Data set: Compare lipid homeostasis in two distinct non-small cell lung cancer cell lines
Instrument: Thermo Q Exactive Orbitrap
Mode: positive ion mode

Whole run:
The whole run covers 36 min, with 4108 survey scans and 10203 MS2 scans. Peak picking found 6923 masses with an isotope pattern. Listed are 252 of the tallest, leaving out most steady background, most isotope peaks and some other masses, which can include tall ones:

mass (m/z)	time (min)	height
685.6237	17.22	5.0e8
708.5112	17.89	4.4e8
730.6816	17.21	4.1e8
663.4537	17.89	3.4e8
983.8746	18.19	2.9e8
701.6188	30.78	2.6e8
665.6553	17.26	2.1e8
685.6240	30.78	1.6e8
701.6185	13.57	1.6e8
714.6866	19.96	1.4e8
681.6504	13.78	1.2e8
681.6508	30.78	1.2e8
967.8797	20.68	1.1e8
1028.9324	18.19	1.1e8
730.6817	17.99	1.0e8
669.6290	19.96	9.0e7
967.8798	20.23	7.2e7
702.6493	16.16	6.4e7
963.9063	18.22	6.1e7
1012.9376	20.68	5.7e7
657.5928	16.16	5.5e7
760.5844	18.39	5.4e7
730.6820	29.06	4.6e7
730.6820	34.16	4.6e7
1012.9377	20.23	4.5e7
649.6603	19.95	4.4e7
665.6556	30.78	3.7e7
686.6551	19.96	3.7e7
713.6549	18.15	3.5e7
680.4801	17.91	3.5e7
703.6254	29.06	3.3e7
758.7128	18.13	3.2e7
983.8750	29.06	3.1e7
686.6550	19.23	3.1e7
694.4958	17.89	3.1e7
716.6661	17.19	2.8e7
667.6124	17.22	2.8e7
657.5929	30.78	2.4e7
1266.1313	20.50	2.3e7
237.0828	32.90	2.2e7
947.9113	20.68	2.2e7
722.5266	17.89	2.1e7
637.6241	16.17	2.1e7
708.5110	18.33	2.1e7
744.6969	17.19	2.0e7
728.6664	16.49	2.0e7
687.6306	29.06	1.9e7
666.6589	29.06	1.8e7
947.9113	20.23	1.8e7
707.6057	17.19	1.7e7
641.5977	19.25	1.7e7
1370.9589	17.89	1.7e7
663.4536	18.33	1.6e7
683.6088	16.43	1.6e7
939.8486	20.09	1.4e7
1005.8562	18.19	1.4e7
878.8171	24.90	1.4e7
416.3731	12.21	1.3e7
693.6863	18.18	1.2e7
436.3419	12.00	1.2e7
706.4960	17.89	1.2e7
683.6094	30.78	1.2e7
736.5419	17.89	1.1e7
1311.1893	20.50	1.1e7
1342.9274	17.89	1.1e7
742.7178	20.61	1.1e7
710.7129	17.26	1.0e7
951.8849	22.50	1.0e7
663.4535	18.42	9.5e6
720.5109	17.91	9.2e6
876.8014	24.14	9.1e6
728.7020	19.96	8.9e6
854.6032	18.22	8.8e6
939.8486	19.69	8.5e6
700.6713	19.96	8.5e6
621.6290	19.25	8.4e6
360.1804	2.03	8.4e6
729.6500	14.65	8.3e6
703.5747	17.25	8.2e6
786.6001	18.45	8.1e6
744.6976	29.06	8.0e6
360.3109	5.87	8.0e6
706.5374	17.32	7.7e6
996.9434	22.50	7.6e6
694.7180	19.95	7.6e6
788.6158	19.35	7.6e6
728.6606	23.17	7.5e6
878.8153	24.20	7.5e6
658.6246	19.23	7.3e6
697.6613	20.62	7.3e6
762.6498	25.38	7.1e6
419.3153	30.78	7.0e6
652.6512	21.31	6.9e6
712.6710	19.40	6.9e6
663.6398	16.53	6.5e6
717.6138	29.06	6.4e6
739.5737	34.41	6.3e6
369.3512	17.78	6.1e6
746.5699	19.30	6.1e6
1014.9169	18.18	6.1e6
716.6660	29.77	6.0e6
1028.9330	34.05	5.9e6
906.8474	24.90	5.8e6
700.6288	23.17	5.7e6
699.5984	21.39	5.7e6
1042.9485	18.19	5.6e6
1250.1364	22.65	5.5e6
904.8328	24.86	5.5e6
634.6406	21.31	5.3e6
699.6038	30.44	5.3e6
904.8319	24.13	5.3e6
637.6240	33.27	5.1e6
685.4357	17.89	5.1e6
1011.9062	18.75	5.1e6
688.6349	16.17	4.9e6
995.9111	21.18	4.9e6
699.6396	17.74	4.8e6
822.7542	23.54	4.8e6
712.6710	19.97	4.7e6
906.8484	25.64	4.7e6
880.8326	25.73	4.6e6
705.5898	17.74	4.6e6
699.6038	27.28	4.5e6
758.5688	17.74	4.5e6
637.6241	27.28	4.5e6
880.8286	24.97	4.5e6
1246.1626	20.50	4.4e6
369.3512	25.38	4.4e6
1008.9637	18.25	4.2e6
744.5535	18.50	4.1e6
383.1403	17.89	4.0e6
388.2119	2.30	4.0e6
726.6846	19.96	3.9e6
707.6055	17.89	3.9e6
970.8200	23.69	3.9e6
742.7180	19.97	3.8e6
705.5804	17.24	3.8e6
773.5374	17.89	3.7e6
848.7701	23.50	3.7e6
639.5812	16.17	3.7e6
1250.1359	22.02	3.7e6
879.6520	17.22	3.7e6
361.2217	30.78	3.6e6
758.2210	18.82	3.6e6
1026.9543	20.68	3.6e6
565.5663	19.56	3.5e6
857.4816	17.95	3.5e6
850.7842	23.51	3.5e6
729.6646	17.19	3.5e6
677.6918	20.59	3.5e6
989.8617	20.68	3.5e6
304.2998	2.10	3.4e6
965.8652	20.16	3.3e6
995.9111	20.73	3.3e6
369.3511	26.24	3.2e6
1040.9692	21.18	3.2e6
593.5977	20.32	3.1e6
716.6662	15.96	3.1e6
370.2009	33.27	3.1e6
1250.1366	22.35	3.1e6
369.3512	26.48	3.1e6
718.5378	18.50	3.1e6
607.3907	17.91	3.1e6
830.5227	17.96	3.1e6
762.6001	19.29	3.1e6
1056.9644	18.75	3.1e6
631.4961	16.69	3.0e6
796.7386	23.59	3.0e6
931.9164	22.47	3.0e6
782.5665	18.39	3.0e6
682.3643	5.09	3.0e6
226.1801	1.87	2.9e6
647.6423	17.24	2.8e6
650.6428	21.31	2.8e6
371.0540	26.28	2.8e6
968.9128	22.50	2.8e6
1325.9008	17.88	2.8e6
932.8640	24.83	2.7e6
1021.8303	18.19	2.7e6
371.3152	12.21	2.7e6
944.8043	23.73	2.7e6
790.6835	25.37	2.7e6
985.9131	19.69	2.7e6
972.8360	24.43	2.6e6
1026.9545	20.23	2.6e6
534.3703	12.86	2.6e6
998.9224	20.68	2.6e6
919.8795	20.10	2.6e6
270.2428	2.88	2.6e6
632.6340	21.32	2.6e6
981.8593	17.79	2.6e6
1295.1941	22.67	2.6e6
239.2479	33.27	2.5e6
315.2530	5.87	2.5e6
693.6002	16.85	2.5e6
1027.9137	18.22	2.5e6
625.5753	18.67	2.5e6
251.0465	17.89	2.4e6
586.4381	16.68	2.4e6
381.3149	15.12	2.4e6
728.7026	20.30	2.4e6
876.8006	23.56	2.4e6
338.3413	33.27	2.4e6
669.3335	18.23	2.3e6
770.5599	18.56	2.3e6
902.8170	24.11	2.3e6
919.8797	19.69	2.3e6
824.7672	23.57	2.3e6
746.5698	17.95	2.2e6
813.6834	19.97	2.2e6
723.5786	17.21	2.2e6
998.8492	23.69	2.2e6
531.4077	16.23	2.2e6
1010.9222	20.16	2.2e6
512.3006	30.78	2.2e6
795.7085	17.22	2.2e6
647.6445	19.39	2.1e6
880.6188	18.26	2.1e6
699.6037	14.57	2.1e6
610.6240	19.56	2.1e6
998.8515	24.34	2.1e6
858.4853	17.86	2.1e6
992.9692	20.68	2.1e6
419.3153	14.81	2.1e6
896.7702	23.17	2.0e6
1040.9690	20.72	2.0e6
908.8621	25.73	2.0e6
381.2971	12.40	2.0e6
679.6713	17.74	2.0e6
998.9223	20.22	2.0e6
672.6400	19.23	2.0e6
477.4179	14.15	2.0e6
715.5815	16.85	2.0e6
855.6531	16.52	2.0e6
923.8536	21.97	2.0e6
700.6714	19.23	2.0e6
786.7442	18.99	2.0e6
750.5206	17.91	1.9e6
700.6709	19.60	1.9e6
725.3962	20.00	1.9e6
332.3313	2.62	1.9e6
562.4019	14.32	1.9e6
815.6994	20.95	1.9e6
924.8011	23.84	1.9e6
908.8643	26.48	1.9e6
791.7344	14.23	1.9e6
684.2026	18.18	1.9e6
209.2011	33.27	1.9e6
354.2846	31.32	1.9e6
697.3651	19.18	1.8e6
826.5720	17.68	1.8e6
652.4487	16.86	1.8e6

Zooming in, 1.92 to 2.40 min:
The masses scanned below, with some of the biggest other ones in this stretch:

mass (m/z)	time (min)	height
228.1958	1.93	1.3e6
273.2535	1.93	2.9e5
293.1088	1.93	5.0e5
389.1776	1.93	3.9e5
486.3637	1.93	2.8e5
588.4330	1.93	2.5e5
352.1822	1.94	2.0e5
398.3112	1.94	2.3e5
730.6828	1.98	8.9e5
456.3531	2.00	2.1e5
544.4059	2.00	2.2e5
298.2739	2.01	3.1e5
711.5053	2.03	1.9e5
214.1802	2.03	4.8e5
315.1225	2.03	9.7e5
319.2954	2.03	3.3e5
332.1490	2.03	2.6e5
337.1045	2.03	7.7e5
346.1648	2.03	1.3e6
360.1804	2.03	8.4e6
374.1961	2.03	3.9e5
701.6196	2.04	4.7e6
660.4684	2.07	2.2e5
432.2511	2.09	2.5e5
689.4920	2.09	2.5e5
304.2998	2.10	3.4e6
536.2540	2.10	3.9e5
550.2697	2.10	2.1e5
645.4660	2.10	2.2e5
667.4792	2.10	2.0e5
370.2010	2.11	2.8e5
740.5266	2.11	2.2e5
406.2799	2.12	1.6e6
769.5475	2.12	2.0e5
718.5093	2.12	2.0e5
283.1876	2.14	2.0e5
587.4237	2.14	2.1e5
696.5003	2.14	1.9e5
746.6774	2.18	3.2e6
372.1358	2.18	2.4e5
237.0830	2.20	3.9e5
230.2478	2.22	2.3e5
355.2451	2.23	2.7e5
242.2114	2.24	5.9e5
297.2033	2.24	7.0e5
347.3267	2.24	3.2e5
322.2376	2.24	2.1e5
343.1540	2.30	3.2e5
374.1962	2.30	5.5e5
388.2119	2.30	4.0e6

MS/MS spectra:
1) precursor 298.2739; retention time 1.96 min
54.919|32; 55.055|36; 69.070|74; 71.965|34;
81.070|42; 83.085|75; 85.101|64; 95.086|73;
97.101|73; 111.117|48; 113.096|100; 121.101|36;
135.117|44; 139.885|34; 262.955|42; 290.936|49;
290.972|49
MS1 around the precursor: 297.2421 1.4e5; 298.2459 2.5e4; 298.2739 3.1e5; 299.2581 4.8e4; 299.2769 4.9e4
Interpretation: Composition C18H36NO2+; not identified further.
Fragment ions:
  m/z 135.117 C10H15+
  m/z 121.101 C9H13+
  m/z 113.096 C7H13O+
  m/z 111.117 C8H15+
  m/z 97.101 C7H13+
  m/z 95.086 C7H11+
  m/z 85.101 C6H13+
  m/z 83.085 C6H11+
  m/z 81.070 C6H9+
  m/z 69.070 C5H9+
  m/z 55.055 C4H7+

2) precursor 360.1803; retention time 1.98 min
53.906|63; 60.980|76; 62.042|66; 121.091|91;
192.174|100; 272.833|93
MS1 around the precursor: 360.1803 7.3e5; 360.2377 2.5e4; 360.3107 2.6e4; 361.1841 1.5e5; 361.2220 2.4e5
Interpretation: Tentative composition C20H26NO5+. A better scan would help confirm this. Much of the strong signal is not assigned to this ion.

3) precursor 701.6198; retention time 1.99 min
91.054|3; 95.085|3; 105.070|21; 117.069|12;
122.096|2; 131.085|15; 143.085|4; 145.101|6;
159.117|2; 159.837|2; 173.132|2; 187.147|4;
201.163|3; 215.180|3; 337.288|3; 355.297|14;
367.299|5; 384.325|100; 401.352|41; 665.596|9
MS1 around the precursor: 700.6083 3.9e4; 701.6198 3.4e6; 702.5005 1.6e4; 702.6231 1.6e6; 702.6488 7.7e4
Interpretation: Tentatively CCCCCCC(O)CCCCCCCCCCC(=O)NCc1cccc(CNC(=O)CCCCCCCCCCC(O)CCCCCC)c1 or a related isomer (C44H80N2O4, [M+H]+). Class: Fatty Acyls.
Fragment ions:
  m/z 665.596 C44H77N2O2+ (loss of 2 H2O)
  m/z 401.352 C26H45N2O+
  m/z 384.325 C26H42NO+
  m/z 367.299 C26H39O+
  m/z 187.147 C14H19+
  m/z 145.101 C11H13+
  m/z 131.085 C10H11+
  m/z 117.069 C9H9+
  m/z 105.070 C8H9+

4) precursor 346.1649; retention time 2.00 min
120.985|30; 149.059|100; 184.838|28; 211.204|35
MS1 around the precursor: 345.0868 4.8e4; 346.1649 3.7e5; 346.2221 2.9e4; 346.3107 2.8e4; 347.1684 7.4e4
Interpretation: Tentative composition C19H24NO5+.
Fragment ions:
  m/z 149.059 C9H9O2+

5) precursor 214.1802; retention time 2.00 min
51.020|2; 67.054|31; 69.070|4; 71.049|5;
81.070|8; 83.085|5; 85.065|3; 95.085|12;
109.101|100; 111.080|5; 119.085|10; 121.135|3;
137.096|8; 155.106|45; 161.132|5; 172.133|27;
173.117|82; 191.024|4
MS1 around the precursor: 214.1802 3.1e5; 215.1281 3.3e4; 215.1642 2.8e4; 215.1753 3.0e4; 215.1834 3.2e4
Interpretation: Composition C12H24NO2+; not identified further.
Fragment ions:
  m/z 172.133 C9H18NO2+ (loss of C3H6)
  m/z 161.132 C12H17+ (loss of 2 H2O + NH3)
  m/z 155.106 C9H15O2+ (loss of C3H9N)
  m/z 137.096 C9H13O+
  m/z 119.085 C9H11+
  m/z 111.080 C7H11O+
  m/z 109.101 C8H13+
  m/z 95.085 C7H11+
  m/z 83.085 C6H11+
  m/z 81.070 C6H9+
  m/z 71.049 C4H7O+
  m/z 67.054 C5H7+

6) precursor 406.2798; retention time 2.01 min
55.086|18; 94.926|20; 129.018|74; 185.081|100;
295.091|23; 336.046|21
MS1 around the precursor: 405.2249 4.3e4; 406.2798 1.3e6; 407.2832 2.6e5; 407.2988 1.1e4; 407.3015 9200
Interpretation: Likely formula C20H36O7 ([M+NH4]+, ion C20H40NO7+). Class: Carboxylic acids and derivatives. A better scan would help confirm this.
Fragment ions:
  m/z 185.081 C9H13O4+
  m/z 129.018 C5H5O4+
Chance of each structure for C20H36O7 [M+NH4]+:
  0.25 CCCCCCOC(=O)C(O)(CC(=O)OCCCC)CC(=O)OCCCC
  0.13 CCCCCCOC(=O)CC(O)(CC(=O)OCCCC)C(=O)OCCCC (in silico)
  0.03 tributyl 2-ethoxypropane-1,2,3-tricarboxylate, CCCCOC(=O)CC(CC(=O)OCCCC)(OCC)C(=O)OCCCC
  0.59 something else

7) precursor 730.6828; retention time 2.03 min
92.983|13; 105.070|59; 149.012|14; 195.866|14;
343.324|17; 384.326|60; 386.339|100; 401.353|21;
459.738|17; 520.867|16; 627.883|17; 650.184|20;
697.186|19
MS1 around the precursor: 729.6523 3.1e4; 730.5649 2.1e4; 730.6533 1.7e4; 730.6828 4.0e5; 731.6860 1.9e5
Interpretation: Candidate ion formulas, none certain: C44H93NO4P+, score 0.20. Low-mass fragments fit 105.070 C8H9+.

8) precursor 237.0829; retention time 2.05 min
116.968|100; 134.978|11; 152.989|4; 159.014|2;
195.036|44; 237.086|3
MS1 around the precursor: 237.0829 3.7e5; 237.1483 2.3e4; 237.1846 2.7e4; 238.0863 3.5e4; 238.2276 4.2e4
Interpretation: Likely inorganic or metal-containing ion.

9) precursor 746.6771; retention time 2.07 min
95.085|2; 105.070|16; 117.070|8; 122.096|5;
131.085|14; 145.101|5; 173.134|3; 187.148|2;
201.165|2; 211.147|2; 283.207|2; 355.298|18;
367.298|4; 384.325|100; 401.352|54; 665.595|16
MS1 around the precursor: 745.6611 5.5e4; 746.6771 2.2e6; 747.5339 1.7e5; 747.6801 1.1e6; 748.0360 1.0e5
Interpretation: Candidate ion formulas, none certain: C44H93NO5P+, score 0.18. Low-mass fragments fit 145.101 C11H13+, 131.085 C10H11+, 117.070 C9H9+, 105.070 C8H9+.

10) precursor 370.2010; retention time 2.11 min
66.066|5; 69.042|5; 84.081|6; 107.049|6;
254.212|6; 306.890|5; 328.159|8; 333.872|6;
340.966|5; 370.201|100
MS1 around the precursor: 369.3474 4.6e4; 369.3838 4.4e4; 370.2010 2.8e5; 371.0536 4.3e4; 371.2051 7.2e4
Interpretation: Tentative composition C22H28NO4+. Another ion of the same compound would help confirm this.

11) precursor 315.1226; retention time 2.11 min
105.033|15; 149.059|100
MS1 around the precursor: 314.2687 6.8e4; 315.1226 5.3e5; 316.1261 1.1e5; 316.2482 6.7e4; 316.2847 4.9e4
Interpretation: [M+H]+ of C18H18O5; best candidate, uncertain: Diethylene glycol dibenzoate, O=C(OCCOCCOC(=O)c1ccccc1)c1ccccc1.
Fragment ions:
  m/z 149.059 C9H9O2+
  m/z 105.033 C7H5O+
Chance of each structure for C18H18O5 [M+H]+:
  0.67 Diethylene glycol dibenzoate, O=C(OCCOCCOC(=O)c1ccccc1)c1ccccc1
  0.33 something else

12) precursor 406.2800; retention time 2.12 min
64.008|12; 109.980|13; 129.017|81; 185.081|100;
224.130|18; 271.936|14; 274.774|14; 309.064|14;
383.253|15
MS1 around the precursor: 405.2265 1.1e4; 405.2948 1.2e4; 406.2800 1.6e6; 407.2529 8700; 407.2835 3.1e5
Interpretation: Likely formula C20H36O7 ([M+NH4]+, ion C20H40NO7+). A better scan would help confirm this.
Fragment ions:
  m/z 185.081 C9H13O4+
  m/z 129.017 C5H5O4+
Chance of each structure for C20H36O7 [M+NH4]+:
  0.25 CCCCCCOC(=O)C(O)(CC(=O)OCCCC)CC(=O)OCCCC
  0.13 CCCCCCOC(=O)CC(O)(CC(=O)OCCCC)C(=O)OCCCC (in silico)
  0.03 tributyl 2-ethoxypropane-1,2,3-tricarboxylate, CCCCOC(=O)CC(CC(=O)OCCCC)(OCC)C(=O)OCCCC
  0.59 something else

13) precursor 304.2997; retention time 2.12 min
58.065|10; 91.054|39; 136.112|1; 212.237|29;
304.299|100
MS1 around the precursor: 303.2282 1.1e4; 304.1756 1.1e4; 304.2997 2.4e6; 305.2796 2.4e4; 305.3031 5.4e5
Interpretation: Benzododecinium, CCCCCCCCCCCC[N+](C)(C)Cc1ccccc1 or a close isomer (C21H38N, [M]+).
Fragment ions:
  m/z 304.299 C21H38N+ (precursor)
  m/z 212.237 C14H30N+ (loss of C7H8)
  m/z 91.054 C7H7+
  m/z 58.065 C3H8N+

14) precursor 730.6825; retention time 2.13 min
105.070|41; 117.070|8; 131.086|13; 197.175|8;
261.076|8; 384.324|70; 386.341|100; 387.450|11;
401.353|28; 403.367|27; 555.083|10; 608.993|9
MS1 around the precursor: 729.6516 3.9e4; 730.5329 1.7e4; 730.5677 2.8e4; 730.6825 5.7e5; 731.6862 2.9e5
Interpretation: Low-mass fragments fit 131.086 C10H11+, 117.070 C9H9+, 105.070 C8H9+.

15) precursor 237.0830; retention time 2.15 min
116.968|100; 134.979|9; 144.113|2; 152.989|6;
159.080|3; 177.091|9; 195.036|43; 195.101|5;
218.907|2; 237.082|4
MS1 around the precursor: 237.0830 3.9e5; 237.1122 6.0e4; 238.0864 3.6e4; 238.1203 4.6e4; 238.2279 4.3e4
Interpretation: Likely inorganic or metal-containing ion.

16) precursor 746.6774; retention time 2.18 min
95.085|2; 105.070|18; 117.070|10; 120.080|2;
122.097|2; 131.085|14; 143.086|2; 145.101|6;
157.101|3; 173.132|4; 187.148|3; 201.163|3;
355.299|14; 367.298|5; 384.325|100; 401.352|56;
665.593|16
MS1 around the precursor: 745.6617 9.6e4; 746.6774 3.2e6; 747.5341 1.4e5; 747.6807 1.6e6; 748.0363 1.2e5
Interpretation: Candidate ion formulas, none certain: C46H88N3O4+, score 0.09. Low-mass fragments fit 145.101 C11H13+, 131.085 C10H11+, 117.070 C9H9+, 105.070 C8H9+.

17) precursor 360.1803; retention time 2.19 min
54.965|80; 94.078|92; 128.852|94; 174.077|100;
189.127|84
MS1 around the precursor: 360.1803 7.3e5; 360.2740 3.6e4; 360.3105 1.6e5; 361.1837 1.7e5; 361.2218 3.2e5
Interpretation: Tentative composition C20H26NO5+. A better scan would help confirm this.
Fragment ions:
  m/z 189.127 C13H17O+
  m/z 174.077 C7H12NO4+

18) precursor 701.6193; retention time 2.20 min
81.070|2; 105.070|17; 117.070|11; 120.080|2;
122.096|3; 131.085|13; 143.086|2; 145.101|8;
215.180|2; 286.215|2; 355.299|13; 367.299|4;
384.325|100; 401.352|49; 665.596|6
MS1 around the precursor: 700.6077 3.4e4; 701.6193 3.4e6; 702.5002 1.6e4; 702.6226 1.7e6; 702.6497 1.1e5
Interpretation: Tentatively CCCCCCC(O)CCCCCCCCCCC(=O)NCc1cccc(CNC(=O)CCCCCCCCCCC(O)CCCCCC)c1 or a related isomer (C44H80N2O4, [M+H]+). Class: Fatty Acyls.
Fragment ions:
  m/z 665.596 C44H77N2O2+ (loss of 2 H2O)
  m/z 401.352 C26H45N2O+
  m/z 384.325 C26H42NO+
  m/z 367.299 C26H39O+
  m/z 355.299 C25H39O+
  m/z 145.101 C11H13+
  m/z 131.085 C10H11+
  m/z 117.070 C9H9+
  m/z 105.070 C8H9+

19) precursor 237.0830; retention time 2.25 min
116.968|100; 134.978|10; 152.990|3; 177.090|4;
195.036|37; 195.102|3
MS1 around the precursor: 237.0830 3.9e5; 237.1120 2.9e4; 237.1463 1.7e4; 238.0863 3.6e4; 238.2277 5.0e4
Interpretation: Likely inorganic or metal-containing ion.

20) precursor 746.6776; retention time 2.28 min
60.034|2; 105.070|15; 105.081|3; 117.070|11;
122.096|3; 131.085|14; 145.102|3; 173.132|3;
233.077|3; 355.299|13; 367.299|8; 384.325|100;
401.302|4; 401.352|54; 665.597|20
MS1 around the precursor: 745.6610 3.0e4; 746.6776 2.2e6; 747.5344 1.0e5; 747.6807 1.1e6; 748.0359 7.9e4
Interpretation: Low-mass fragments fit 131.085 C10H11+, 117.070 C9H9+, 105.070 C8H9+.

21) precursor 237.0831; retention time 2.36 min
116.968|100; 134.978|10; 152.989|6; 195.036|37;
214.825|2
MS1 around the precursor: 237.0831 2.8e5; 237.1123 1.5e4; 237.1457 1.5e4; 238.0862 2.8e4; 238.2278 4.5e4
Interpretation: Likely inorganic or metal-containing ion.

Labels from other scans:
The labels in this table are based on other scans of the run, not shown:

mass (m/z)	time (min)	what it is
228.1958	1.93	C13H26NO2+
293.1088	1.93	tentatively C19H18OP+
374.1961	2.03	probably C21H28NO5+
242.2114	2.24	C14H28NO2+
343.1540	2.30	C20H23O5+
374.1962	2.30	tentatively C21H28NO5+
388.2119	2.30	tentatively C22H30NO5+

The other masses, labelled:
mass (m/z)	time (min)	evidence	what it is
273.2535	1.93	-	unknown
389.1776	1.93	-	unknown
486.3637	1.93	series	probably a PEG-type polymer or detergent, one of a series 44.026 Da apart in neutral mass
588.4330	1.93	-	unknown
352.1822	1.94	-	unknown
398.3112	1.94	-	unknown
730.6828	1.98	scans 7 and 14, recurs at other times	unknown (perhaps background, or a peak's tail)
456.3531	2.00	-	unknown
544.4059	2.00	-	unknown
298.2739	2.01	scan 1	C18H36NO2+
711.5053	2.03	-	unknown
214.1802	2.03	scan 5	C12H24NO2+
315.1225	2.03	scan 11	tentatively Diethylene glycol dibenzoate, C18H18O5 [M+H]+, usually a lab contaminant
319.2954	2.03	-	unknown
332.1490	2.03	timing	probably [M+NH4]+ of the molecule that gives 315.1225 (tentatively Diethylene glycol dibenzoate), usually a lab contaminant
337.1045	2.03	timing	probably [M+Na]+ of the molecule that gives 315.1225 (tentatively Diethylene glycol dibenzoate), usually a lab contaminant
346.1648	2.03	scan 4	tentatively C19H24NO5+
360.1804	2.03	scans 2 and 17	tentatively C20H26NO5+ (the spectrum may be mixed)
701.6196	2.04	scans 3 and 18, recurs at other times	tentatively CCCCCCC(O)CCCCCCCCCCC(=O)NCc1cccc(CNC(=O)CCCCCCCCCCC(O)CCCCCC)c1 or an isomer, C44H80N2O4 [M+H]+, usually a lab contaminant (perhaps background, or a peak's tail)
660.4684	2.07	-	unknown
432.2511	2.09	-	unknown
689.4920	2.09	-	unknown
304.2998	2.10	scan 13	Benzododecinium or an isomer, C21H38N [M]+, usually a lab contaminant
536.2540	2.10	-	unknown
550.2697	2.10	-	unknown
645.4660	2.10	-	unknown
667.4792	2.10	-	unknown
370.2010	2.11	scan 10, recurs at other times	tentatively C22H28NO4+ (perhaps background, or a peak's tail)
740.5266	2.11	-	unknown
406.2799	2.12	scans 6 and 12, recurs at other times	probably C20H36O7 [M+NH4]+ (perhaps background, or a peak's tail)
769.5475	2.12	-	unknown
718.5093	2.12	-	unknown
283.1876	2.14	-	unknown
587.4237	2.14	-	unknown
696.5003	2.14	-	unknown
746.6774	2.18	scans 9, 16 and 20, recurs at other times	unknown (perhaps background, or a peak's tail)
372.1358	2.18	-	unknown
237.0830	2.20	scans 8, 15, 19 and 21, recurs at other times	probably an inorganic or metal-containing ion (perhaps background, or a peak's tail)
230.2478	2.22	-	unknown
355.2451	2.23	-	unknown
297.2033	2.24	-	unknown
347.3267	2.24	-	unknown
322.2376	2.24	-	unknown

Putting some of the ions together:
- At 2.03 min, 3 masses probably come from one molecule, tentatively Diethylene glycol dibenzoate (C18H18O5), usually a lab contaminant: 315.1225 [M+H]+, 337.1045 [M+Na]+ and 332.1490 [M+NH4]+.